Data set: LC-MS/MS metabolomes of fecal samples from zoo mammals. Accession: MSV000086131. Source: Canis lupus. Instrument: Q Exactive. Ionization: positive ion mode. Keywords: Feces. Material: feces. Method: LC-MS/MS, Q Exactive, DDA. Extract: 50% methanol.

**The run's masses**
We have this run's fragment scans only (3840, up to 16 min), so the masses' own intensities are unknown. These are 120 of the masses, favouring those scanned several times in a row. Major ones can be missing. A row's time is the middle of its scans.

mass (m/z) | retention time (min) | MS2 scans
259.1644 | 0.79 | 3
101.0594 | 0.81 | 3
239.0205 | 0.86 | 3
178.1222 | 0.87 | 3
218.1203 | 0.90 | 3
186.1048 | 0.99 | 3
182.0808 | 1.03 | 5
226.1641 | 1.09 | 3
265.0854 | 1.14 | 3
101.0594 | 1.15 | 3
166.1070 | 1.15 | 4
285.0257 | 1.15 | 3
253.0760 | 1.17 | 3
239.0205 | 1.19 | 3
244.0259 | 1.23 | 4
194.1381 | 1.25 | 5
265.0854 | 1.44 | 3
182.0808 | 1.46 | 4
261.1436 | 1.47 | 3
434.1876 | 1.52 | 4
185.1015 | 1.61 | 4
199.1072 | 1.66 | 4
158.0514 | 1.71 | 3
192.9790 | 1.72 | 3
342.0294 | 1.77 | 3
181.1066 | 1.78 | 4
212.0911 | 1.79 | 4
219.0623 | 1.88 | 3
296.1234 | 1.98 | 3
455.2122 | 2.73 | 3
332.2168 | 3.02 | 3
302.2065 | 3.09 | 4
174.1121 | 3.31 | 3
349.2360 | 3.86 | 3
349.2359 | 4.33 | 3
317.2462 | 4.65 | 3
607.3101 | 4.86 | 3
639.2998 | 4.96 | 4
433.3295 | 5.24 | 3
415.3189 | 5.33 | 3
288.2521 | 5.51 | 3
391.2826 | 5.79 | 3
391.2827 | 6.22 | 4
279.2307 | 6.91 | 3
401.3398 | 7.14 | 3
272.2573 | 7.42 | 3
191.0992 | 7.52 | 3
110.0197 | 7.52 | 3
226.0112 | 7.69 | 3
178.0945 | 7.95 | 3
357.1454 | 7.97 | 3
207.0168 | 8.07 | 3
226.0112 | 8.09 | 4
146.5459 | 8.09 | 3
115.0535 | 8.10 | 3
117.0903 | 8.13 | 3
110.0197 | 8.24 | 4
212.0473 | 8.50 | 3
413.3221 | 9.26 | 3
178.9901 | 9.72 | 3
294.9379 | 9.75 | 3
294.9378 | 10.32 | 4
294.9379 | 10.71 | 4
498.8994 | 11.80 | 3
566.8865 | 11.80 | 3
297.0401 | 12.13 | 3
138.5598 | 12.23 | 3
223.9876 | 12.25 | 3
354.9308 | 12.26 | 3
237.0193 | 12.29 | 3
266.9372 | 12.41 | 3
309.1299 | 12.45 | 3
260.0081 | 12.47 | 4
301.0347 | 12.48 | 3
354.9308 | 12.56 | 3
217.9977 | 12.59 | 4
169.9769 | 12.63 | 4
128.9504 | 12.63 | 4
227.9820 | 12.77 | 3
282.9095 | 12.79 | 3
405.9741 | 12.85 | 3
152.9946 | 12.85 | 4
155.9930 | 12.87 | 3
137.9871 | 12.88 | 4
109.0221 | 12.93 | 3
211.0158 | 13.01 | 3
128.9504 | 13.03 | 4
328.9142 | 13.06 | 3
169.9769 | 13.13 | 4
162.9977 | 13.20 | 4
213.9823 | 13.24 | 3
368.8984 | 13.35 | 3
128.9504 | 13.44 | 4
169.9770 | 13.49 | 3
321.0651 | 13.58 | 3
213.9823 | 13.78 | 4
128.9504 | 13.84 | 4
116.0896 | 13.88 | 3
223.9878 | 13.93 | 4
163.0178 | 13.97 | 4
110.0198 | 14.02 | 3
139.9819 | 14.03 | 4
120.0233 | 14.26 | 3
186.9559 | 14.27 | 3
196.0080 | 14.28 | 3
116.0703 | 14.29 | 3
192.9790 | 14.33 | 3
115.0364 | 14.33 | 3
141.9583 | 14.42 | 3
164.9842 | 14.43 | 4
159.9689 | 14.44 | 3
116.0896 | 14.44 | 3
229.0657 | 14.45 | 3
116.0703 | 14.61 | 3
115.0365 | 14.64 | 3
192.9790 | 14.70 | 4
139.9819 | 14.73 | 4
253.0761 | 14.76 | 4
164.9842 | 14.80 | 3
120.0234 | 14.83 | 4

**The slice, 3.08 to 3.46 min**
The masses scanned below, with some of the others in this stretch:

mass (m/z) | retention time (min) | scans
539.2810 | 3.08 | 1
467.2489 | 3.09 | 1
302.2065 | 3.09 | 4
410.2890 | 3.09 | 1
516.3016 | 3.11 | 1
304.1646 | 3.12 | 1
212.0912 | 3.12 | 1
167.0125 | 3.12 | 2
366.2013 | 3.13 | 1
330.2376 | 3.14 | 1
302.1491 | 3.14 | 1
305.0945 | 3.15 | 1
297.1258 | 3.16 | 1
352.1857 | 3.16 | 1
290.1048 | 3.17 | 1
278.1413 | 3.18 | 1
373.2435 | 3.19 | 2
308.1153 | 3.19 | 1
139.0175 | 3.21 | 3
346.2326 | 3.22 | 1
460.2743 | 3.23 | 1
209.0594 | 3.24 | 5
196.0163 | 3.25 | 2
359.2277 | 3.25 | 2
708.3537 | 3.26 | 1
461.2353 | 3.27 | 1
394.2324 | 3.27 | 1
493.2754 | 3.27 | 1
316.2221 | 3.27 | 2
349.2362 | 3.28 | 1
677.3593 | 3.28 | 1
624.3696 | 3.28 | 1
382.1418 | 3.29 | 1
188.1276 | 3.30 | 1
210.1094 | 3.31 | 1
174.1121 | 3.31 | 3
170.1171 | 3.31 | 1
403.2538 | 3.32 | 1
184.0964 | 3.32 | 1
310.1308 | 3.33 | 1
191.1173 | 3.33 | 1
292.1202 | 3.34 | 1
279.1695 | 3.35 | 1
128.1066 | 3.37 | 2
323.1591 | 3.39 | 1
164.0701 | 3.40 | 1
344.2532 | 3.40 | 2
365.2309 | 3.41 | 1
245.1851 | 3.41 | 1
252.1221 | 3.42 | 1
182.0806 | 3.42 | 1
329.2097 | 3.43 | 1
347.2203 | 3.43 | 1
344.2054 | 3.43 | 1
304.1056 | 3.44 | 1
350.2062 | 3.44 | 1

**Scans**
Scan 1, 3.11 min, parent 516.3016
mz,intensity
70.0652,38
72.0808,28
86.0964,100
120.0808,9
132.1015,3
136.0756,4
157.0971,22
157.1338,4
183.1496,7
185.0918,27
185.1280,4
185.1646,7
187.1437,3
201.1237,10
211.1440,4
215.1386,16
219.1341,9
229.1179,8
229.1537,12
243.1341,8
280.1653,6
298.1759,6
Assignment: Ion formula probably C23H42N5O8+.
Assigned peaks: 298.1759: C14H24N3O4+; 280.1653: C14H22N3O3+; 243.1341: C11H19N2O4+; 229.1537: C11H21N2O3+; 229.1179: C10H17N2O4+; 219.1341: C9H19N2O4+; 215.1386: C10H19N2O3+; 201.1237: C9H17N2O3+; 185.1646: C10H21N2O+; 185.0918: C8H13N2O3+; 183.1496: C10H19N2O+; 157.0971: C7H13N2O2+; 120.0808: C8H10N+; 86.0964: C5H12N+; 72.0808: C4H10N+; 70.0652: C4H8N+

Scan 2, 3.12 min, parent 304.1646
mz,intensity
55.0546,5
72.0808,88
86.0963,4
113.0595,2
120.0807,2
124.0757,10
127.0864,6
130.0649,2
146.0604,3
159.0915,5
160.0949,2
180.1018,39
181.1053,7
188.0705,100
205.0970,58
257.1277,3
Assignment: Tentative: Val-trp (C16H21N3O3, [M+H]+), CC(C)C(N)C(=O)NC(Cc1c[nH]c2ccccc12)C(=O)O, or a close isomer. (Organic acids and derivatives > Carboxylic acids and derivatives).
Assigned peaks: 205.0970: C11H13N2O2+; 188.0705: C11H10NO2+; 180.1018: C10H14NO2+; 159.0915: C10H11N2+; 146.0604: C9H8NO+; 130.0649: C9H8N+; 127.0864: C6H11N2O+; 120.0807: C8H10N+; 86.0963: C5H12N+; 72.0808: C4H10N+; 55.0546: C4H7+

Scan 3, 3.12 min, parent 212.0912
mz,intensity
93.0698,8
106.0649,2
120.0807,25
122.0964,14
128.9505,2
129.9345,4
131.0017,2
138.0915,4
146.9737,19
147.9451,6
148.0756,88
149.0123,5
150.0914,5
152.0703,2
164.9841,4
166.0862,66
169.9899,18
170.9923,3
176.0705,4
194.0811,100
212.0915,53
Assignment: C10H14NO4+; most likely C10H13NO4 as [M+H]+. No structure assigned.
Assigned peaks: 212.0915: C10H14NO4+ (precursor); 194.0811: C10H12NO3+; 166.0862: C9H12NO2+; 150.0914: C9H12NO+; 148.0756: C9H10NO+; 122.0964: C8H12N+; 120.0807: C8H10N+; 93.0698: C7H9+

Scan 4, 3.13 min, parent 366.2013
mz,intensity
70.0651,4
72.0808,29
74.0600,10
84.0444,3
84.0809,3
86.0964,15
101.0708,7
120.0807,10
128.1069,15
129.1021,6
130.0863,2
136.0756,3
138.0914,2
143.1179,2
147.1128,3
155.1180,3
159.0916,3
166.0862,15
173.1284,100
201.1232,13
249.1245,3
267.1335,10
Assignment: C18H28N3O5+; most likely C18H27N3O5 as [M+H]+. No structure assigned. Likely class: Polypeptides.
Assigned peaks: 267.1335: C13H19N2O4+; 201.1232: C9H17N2O3+; 173.1284: C8H17N2O2+; 166.0862: C9H12NO2+; 129.1021: C6H13N2O+; 128.1069: C7H14NO+; 120.0807: C8H10N+; 101.0708: C4H9N2O+; 86.0964: C5H12N+; 74.0600: C3H8NO+; 72.0808: C4H10N+
Structure candidates for C18H27N3O5 [M+H]+, most likely first: Val-Thr-Phe, CC(C)C(N)C(=O)NC(C(=O)NC(Cc1ccccc1)C(=O)O)C(C)O 26%; Thr-Val-Phe, CC(C)C(NC(=O)C(N)C(C)O)C(=O)NC(Cc1ccccc1)C(=O)O 8%; something else 66%

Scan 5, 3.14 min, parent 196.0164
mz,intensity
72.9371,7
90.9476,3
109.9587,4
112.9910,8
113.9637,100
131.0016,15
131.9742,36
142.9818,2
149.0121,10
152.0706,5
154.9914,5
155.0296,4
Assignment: Probably not a sample metabolite as such: iron adduct ion, FeC6H10N3O+.

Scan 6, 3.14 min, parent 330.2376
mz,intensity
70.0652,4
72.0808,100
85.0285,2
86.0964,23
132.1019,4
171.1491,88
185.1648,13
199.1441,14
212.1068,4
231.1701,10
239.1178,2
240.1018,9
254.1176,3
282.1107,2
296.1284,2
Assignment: C16H32N3O4+; most likely C16H31N3O4 as [M+H]+. No structure assigned.
Assigned peaks: 231.1701: C11H23N2O3+; 199.1441: C10H19N2O2+; 185.1648: C10H21N2O+; 171.1491: C9H19N2O+; 86.0964: C5H12N+; 72.0808: C4H10N+; 70.0652: C4H8N+
Structure candidates for C16H31N3O4 [M+H]+, most likely first: Val-Val-Leu, CC(C)CC(NC(=O)C(NC(=O)C(N)C(C)C)C(C)C)C(=O)O 29%; Val-Val-Ile, CCC(C)C(NC(=O)C(NC(=O)C(N)C(C)C)C(C)C)C(=O)O 18%; something else 53%

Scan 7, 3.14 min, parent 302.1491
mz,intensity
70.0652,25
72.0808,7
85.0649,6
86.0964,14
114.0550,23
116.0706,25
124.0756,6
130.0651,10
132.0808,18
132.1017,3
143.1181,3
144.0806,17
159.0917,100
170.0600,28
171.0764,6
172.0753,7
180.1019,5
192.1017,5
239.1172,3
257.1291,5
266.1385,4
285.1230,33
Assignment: Tentative: trp-pro (C16H19N3O3, [M+H]+), NC(Cc1c[nH]c2ccccc12)C(=O)N1CCCC1C(=O)O, or a close isomer. Class: Organic acids and derivatives > Carboxylic acids and derivatives.
Assigned peaks: 285.1230: C16H17N2O3+; 257.1291: C15H17N2O2+; 170.0600: C11H8NO+; 159.0917: C10H11N2+; 144.0806: C10H10N+; 132.0808: C9H10N+

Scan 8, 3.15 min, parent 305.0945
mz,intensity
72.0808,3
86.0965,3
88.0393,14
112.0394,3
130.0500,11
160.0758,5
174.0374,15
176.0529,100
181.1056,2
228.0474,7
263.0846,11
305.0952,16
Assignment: C15H17N2O3S+; most likely C15H16N2O3S as [M+H]+. No structure assigned. This scan alone may not settle the call.
Assigned peaks: 305.0952: C15H17N2O3S+ (precursor); 263.0846: C13H15N2O2S+; 228.0474: C13H10NOS+; 176.0529: C10H10NS+; 174.0374: C10H8NS+; 160.0758: C10H10NO+; 130.0500: C5H8NO3+; 88.0393: C3H6NO2+

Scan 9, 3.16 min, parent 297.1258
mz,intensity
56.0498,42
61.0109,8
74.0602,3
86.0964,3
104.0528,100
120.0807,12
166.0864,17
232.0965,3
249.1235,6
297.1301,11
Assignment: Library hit: H-Met-Phe-OH; C14H20N2O3S; [M+H]+; CSCCC(N)C(=O)NC(Cc1ccccc1)C(=O)O. (Carboxylic acids and derivatives).
Assigned peaks: 297.1301: C14H21N2O3S+ (precursor); 249.1235: C13H17N2O3+; 232.0965: C13H14NO3+; 166.0864: C9H12NO2+ from *NC(Cc1ccccc1)C(=O)O; 120.0807: C8H10N+ phenylalanine immonium; 104.0528: C4H10NS+ from *C(N)CCSC; 86.0964: C5H12N+; 74.0602: C3H8NO+; 61.0109: C2H5S+; 56.0498: C3H6N+

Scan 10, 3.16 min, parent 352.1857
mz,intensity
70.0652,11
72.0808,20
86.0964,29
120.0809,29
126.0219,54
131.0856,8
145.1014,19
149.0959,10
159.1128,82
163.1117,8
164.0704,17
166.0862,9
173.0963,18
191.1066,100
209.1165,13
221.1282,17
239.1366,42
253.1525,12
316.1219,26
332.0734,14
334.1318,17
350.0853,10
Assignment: Ion formula probably C17H26N3O5+.
Assigned peaks: 221.1282: C12H17N2O2+; 209.1165: C12H17O3+; 191.1066: C12H15O2+; 173.0963: C12H13O+; 166.0862: C9H12NO2+; 164.0704: C9H10NO2+; 163.1117: C11H15O+; 159.1128: C7H15N2O2+; 149.0959: C10H13O+; 145.1014: C11H13+; 131.0856: C10H11+; 120.0809: C8H10N+; 86.0964: C5H12N+; 72.0808: C4H10N+; 70.0652: C4H8N+
Structure candidates for C17H25N3O5 [M+H]+, most likely first: Ser-Val-Phe, CC(C)C(NC(=O)C(N)CO)C(=O)NC(Cc1ccccc1)C(=O)O 8%; CC(C)C(NC(=O)C(O)CN)C(=O)NC(Cc1ccccc1)C(=O)O 4%; something else 88%

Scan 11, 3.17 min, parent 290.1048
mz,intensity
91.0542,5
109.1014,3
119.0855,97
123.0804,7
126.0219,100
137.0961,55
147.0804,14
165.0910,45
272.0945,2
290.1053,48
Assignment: Ion formula C12H20NO5S+; adduct and structure open.
Assigned peaks: 290.1053: C12H20NO5S+ (precursor); 165.0910: C10H13O2+; 147.0804: C10H11O+; 137.0961: C9H13O+; 126.0219: C2H8NO3S+; 123.0804: C8H11O+; 119.0855: C9H11+; 91.0542: C7H7+

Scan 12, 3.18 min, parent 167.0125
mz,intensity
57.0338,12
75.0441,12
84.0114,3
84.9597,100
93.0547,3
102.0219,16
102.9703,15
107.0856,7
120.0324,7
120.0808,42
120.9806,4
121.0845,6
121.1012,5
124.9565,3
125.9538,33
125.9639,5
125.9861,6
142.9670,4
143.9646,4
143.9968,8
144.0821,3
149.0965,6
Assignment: Probably not a sample metabolite as such: calcium adduct ion, CaC5H7N2O2+. This scan alone may not settle the call.

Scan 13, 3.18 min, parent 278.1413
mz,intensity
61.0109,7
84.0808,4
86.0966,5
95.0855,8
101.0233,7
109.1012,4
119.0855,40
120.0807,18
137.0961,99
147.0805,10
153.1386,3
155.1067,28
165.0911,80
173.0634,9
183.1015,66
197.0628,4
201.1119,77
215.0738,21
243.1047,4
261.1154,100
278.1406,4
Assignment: Ion formula C12H24NO4S+; adduct and structure open.
Assigned peaks: 278.1406: C12H24NO4S+ (precursor); 261.1154: C12H21O4S+; 215.0738: C10H15O3S+; 201.1119: C10H17O4+; 183.1015: C10H15O3+; 173.0634: C8H13O2S+; 165.0911: C10H13O2+; 155.1067: C9H15O2+; 147.0805: C10H11O+; 137.0961: C9H13O+; 119.0855: C9H11+; 109.1012: C8H13+; 101.0233: C4H5O3+; 95.0855: C7H11+; 61.0109: C2H5S+

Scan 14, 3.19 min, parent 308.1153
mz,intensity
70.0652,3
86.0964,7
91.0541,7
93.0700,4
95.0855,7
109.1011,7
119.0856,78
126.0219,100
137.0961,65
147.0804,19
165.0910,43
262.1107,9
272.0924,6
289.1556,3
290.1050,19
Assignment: A weak lead: FA 10:2;O2 amide of taurine, C12H21NO6S, [M+H]+.
Assigned peaks: 290.1050: C12H20NO5S+; 262.1107: C11H20NO4S+; 165.0910: C10H13O2+; 147.0804: C10H11O+; 137.0961: C9H13O+; 126.0219: C2H8NO3S+; 119.0856: C9H11+; 109.1011: C8H13+; 95.0855: C7H11+; 91.0541: C7H7+; 86.0964: C5H12N+

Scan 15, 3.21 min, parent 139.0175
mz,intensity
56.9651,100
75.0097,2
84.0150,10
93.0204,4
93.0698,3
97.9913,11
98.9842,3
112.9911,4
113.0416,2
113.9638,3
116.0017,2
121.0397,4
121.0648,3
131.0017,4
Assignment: Probably not a sample metabolite as such: calcium adduct ion, CaC4H7N2O+.

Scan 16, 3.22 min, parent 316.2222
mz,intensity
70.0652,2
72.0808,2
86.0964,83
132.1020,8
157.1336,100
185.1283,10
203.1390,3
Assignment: C15H30N3O4+; most likely C15H29N3O4 as [M+H]+. No structure assigned.
Assigned peaks: 185.1283: C9H17N2O2+; 157.1336: C8H17N2O+; 132.1020: C6H14NO2+; 86.0964: C5H12N+
Structure candidates for C15H29N3O4 [M+H]+, most likely first: Ala-Ile-Ile, CCC(C)C(NC(=O)C(NC(=O)C(C)N)C(C)CC)C(=O)O 8%; Ala-Ile-Leu, CCC(C)C(NC(=O)C(C)N)C(=O)NC(CC(C)C)C(=O)O 6%; Ala-Leu-Ile, CCC(C)C(NC(=O)C(CC(C)C)NC(=O)C(C)N)C(=O)O 5%; Ala-Leu-Leu, CC(C)CC(NC(=O)C(CC(C)C)NC(=O)C(C)N)C(=O)O 3%; something else 78%

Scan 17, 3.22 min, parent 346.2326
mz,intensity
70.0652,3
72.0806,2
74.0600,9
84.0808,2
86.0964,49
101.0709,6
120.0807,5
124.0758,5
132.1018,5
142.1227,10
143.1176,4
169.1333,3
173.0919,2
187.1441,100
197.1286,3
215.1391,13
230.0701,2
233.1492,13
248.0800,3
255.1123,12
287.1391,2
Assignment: C16H32N3O5+; most likely C16H31N3O5 as [M+H]+. No structure assigned. Likely class: Polypeptides.
Assigned peaks: 233.1492: C10H21N2O4+; 215.1391: C10H19N2O3+; 187.1441: C9H19N2O2+; 143.1176: C7H15N2O+; 142.1227: C8H16NO+; 132.1018: C6H14NO2+; 124.0758: C7H10NO+; 120.0807: C8H10N+; 101.0709: C4H9N2O+; 86.0964: C5H12N+; 74.0600: C3H8NO+
Structure candidates for C16H31N3O5 [M+H]+, most likely first: Thr-Ile-Ile, CCC(C)C(NC(=O)C(NC(=O)C(N)C(C)O)C(C)CC)C(=O)O 13%; Thr-Ile-Leu, CCC(C)C(NC(=O)C(N)C(C)O)C(=O)NC(CC(C)C)C(=O)O 7%; Thr-Leu-Ile, CCC(C)C(NC(=O)C(CC(C)C)NC(=O)C(N)C(C)O)C(=O)O 5%; something else 75%

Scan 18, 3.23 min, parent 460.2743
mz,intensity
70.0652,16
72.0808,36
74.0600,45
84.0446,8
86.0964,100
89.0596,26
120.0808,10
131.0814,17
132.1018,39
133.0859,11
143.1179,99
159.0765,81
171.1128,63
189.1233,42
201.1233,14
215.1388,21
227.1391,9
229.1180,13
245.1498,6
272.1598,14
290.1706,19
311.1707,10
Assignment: C20H38N5O7+; most likely C20H37N5O7 as [M+H]+. No structure assigned.
Assigned peaks: 311.1707: C14H23N4O4+; 290.1706: C12H24N3O5+; 272.1598: C12H22N3O4+; 245.1498: C11H21N2O4+; 229.1180: C10H17N2O4+; 227.1391: C11H19N2O3+; 215.1388: C10H19N2O3+; 201.1233: C9H17N2O3+; 189.1233: C8H17N2O3+; 171.1128: C8H15N2O2+; 159.0765: C6H11N2O3+; 143.1179: C7H15N2O+; 133.0859: C6H13O3+; 132.1018: C6H14NO2+; 131.0814: C5H11N2O2+; 120.0808: C8H10N+; 89.0596: C4H9O2+; 86.0964: C5H12N+; 84.0446: C4H6NO+; 74.0600: C3H8NO+; 72.0808: C4H10N+; 70.0652: C4H8N+

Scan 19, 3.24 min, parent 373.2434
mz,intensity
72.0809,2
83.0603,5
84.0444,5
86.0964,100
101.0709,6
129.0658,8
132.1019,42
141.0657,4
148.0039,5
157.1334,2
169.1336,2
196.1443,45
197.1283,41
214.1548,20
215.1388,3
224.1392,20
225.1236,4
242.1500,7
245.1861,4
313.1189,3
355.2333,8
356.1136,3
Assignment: Tentatively Gln-Leu-Ile, CCC(C)C(NC(=O)C(CC(C)C)NC(=O)C(N)CCC(N)=O)C(=O)O or a related isomer (C17H32N4O5, [M+H]+). Likely class: Carboxylic acids and derivatives.
Assigned peaks: 355.2333: C17H31N4O4+; 245.1861: C12H25N2O3+; 242.1500: C11H20N3O3+; 225.1236: C11H17N2O3+; 224.1392: C11H18N3O2+; 214.1548: C10H20N3O2+; 197.1283: C10H17N2O2+; 196.1443: C10H18N3O+; 132.1019: C6H14NO2+; 129.0658: C5H9N2O2+; 101.0709: C4H9N2O+; 86.0964: C5H12N+; 84.0444: C4H6NO+; 83.0603: C4H7N2+

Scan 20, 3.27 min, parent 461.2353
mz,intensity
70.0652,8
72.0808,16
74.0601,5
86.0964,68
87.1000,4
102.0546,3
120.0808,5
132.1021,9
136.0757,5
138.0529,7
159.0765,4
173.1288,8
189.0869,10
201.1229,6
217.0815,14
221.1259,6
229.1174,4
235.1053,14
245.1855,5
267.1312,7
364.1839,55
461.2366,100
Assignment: Ion formula probably C21H34N4NaO6+.
Assigned peaks: 461.2366: C21H34N4NaO6+ (precursor); 364.1839: C16H27N3NaO5+; 267.1312: C11H20N2NaO4+; 245.1855: C12H25N2O3+; 235.1053: C10H16N2NaO3+; 229.1174: C10H17N2O4+; 221.1259: C10H18N2NaO2+; 217.0815: C8H13N2O5+; 201.1229: C9H17N2O3+; 189.0869: C7H13N2O4+; 173.1288: C8H17N2O2+; 159.0765: C6H11N2O3+; 138.0529: C5H9NNaO2+; 136.0757: C8H10NO+; 132.1021: C6H14NO2+; 120.0808: C8H10N+; 102.0546: C4H8NO2+; 86.0964: C5H12N+; 74.0601: C3H8NO+; 72.0808: C4H10N+; 70.0652: C4H8N+

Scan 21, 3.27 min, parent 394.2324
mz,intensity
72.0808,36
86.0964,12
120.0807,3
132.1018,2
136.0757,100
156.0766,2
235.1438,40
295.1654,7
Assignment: Tentatively Tyr-Val-Leu, CC(C)CC(NC(=O)C(NC(=O)C(N)Cc1ccc(O)cc1)C(C)C)C(=O)O or a related isomer (C20H31N3O5, [M+H]+).
Assigned peaks: 295.1654: C15H23N2O4+; 235.1438: C13H19N2O2+; 136.0757: C8H10NO+; 86.0964: C5H12N+; 72.0808: C4H10N+
Structure candidates for C20H31N3O5 [M+H]+, most likely first: Tyr-Val-Leu, CC(C)CC(NC(=O)C(NC(=O)C(N)Cc1ccc(O)cc1)C(C)C)C(=O)O 25%; Tyr-Val-Ile, CCC(C)C(NC(=O)C(NC(=O)C(N)Cc1ccc(O)cc1)C(C)C)C(=O)O 7%; something else 68%

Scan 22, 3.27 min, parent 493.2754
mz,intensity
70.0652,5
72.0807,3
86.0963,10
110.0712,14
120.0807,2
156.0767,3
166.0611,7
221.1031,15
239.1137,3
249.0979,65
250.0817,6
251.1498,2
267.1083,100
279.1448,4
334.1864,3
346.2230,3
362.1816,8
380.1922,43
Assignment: Ion formula probably C23H37N6O6+.
Assigned peaks: 380.1922: C17H26N5O5+; 362.1816: C17H24N5O4+; 279.1448: C13H19N4O3+; 267.1083: C11H15N4O4+; 250.0817: C11H12N3O4+; 249.0979: C11H13N4O3+; 221.1031: C10H13N4O2+; 166.0611: C7H8N3O2+; 110.0712: C5H8N3+; 86.0963: C5H12N+; 70.0652: C4H8N+

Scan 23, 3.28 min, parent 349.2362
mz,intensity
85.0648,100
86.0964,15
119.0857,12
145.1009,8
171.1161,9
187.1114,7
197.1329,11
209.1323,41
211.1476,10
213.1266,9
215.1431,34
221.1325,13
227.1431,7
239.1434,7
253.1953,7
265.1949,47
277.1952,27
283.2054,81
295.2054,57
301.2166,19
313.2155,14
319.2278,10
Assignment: Formula C21H32O4 ([M+H]+), rings plus double bonds: 6. No structure assigned.
Assigned peaks: 313.2155: C21H29O2+; 301.2166: C20H29O2+; 295.2054: C21H27O+; 283.2054: C20H27O+; 277.1952: C21H25+; 265.1949: C20H25+; 253.1953: C19H25+; 215.1431: C15H19O+; 187.1114: C13H15O+; 171.1161: C13H15+; 145.1009: C11H13+; 119.0857: C9H11+; 85.0648: C5H9O+

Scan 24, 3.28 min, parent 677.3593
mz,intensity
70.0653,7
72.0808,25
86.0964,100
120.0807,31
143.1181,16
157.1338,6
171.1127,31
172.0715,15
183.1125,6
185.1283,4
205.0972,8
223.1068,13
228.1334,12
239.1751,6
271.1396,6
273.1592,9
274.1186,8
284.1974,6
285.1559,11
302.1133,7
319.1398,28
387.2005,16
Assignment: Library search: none. No formula scored well. By mass alone: 172.0715 C6H10N3O3+, 171.1127 C8H15N2O2+, 157.1338 C8H17N2O+, 143.1181 C7H15N2O+, 120.0807 C8H10N+, 86.0964 C5H12N+, 72.0808 C4H10N+, 70.0653 C4H8N+.

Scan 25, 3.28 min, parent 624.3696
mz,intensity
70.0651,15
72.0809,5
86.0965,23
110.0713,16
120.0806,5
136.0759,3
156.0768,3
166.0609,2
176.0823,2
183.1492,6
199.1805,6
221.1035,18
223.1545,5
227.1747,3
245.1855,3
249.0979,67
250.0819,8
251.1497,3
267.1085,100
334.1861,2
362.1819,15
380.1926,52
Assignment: C29H50N7O8+; most likely C29H49N7O8 as [M+H]+. No structure assigned.
Assigned peaks: 380.1926: C17H26N5O5+; 267.1085: C11H15N4O4+; 250.0819: C11H12N3O4+; 249.0979: C11H13N4O3+; 221.1035: C10H13N4O2+; 199.1805: C11H23N2O+; 183.1492: C10H19N2O+; 120.0806: C8H10N+; 110.0713: C5H8N3+; 86.0965: C5H12N+; 72.0809: C4H10N+; 70.0651: C4H8N+

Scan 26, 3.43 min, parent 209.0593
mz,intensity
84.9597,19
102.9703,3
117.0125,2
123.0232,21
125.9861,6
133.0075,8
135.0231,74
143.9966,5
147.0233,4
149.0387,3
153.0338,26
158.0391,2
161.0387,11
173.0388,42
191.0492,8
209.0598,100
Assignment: Precursor ion composition C14H9O2+; no structure assigned.

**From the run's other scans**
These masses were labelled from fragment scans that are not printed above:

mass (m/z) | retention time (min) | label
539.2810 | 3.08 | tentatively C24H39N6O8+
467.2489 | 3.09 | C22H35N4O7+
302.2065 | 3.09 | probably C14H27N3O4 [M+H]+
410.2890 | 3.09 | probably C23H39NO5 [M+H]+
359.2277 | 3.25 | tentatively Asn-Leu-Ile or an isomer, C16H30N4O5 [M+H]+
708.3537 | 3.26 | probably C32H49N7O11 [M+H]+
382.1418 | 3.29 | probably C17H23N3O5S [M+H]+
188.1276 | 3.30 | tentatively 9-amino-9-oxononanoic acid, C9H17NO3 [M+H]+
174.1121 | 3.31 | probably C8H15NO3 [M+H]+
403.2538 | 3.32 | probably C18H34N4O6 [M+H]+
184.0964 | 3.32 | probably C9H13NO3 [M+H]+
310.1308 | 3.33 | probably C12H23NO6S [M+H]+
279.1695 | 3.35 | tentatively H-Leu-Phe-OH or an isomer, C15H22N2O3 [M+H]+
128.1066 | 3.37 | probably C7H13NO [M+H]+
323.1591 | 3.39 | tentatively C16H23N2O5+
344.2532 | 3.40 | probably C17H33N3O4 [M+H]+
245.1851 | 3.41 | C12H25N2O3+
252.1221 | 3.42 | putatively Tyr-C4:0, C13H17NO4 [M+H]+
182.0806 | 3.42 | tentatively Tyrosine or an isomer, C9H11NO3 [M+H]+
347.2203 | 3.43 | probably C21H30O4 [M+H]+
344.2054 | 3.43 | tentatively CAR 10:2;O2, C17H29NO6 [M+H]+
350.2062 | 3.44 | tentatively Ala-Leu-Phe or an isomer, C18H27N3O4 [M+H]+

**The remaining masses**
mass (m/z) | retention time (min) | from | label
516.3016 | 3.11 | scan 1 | tentatively C23H42N5O8+
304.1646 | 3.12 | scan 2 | tentatively Val-trp or an isomer, C16H21N3O3 [M+H]+
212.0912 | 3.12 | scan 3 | probably C10H13NO4 [M+H]+
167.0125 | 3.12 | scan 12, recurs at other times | probably a calcium adduct ion (perhaps background, or a peak's tail)
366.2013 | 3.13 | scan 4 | probably C18H27N3O5 [M+H]+
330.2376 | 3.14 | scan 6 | probably C16H31N3O4 [M+H]+
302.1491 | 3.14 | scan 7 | tentatively trp-pro or an isomer, C16H19N3O3 [M+H]+
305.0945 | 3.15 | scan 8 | probably C15H16N2O3S [M+H]+
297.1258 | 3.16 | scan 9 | putatively H-Met-Phe-OH, C14H20N2O3S [M+H]+
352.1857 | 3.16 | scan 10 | tentatively C17H26N3O5+
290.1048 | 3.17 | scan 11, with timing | probably [M+H-H2O]+ of the molecule that gives 308.1153 (tentatively FA 10:2;O2 amide of taurine)
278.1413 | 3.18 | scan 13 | C12H24NO4S+
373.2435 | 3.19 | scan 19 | tentatively Gln-Leu-Ile or an isomer, C17H32N4O5 [M+H]+
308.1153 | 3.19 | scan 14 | tentatively FA 10:2;O2 amide of taurine, C12H21NO6S [M+H]+
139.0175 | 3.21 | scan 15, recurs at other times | probably a calcium adduct ion (perhaps background, or a peak's tail)
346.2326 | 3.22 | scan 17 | probably C16H31N3O5 [M+H]+
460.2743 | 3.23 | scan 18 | probably C20H37N5O7 [M+H]+
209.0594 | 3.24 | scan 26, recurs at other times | C14H9O2+ (perhaps background, or a peak's tail)
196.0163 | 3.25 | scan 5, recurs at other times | probably an iron adduct ion (perhaps background, or a peak's tail)
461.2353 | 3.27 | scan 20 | tentatively C21H34N4NaO6+
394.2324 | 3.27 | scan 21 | tentatively Tyr-Val-Leu or an isomer, C20H31N3O5 [M+H]+
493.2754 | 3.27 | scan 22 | tentatively C23H37N6O6+
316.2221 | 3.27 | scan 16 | probably C15H29N3O4 [M+H]+
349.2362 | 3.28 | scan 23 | probably C21H32O4 [M+H]+
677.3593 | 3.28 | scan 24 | unlabelled
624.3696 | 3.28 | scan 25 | probably C29H49N7O8 [M+H]+
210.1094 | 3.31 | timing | probably [M+Na]+ of the molecule that gives 188.1276 (tentatively 9-amino-9-oxononanoic acid)
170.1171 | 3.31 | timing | probably [M+H-H2O]+ of the molecule that gives 188.1276 (tentatively 9-amino-9-oxononanoic acid)
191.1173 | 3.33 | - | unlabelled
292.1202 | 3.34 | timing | probably [M+H-H2O]+ of the molecule that gives 310.1308 (C12H23NO6S)
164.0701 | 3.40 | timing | probably [M+H-H2O]+ of the molecule that gives 182.0806 (tentatively Tyrosine or an isomer)
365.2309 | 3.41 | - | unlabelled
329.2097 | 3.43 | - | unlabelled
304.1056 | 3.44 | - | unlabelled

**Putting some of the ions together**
- At 3.19 min, 2 masses probably come from one molecule, tentatively FA 10:2;O2 amide of taurine (C12H21NO6S): 308.1153 [M+H]+ and 290.1048 [M+H-H2O]+.
- At 3.30 min, 3 masses probably come from one molecule, tentatively 9-amino-9-oxononanoic acid (C9H17NO3): 188.1276 [M+H]+, 210.1094 [M+Na]+ and 170.1171 [M+H-H2O]+.
- At 3.33 min, 2 masses probably come from one molecule, C12H23NO6S: 310.1308 [M+H]+ and 292.1202 [M+H-H2O]+.
- At 3.42 min, 2 masses probably come from one molecule, tentatively Tyrosine or an isomer (C9H11NO3): 182.0806 [M+H]+ and 164.0701 [M+H-H2O]+.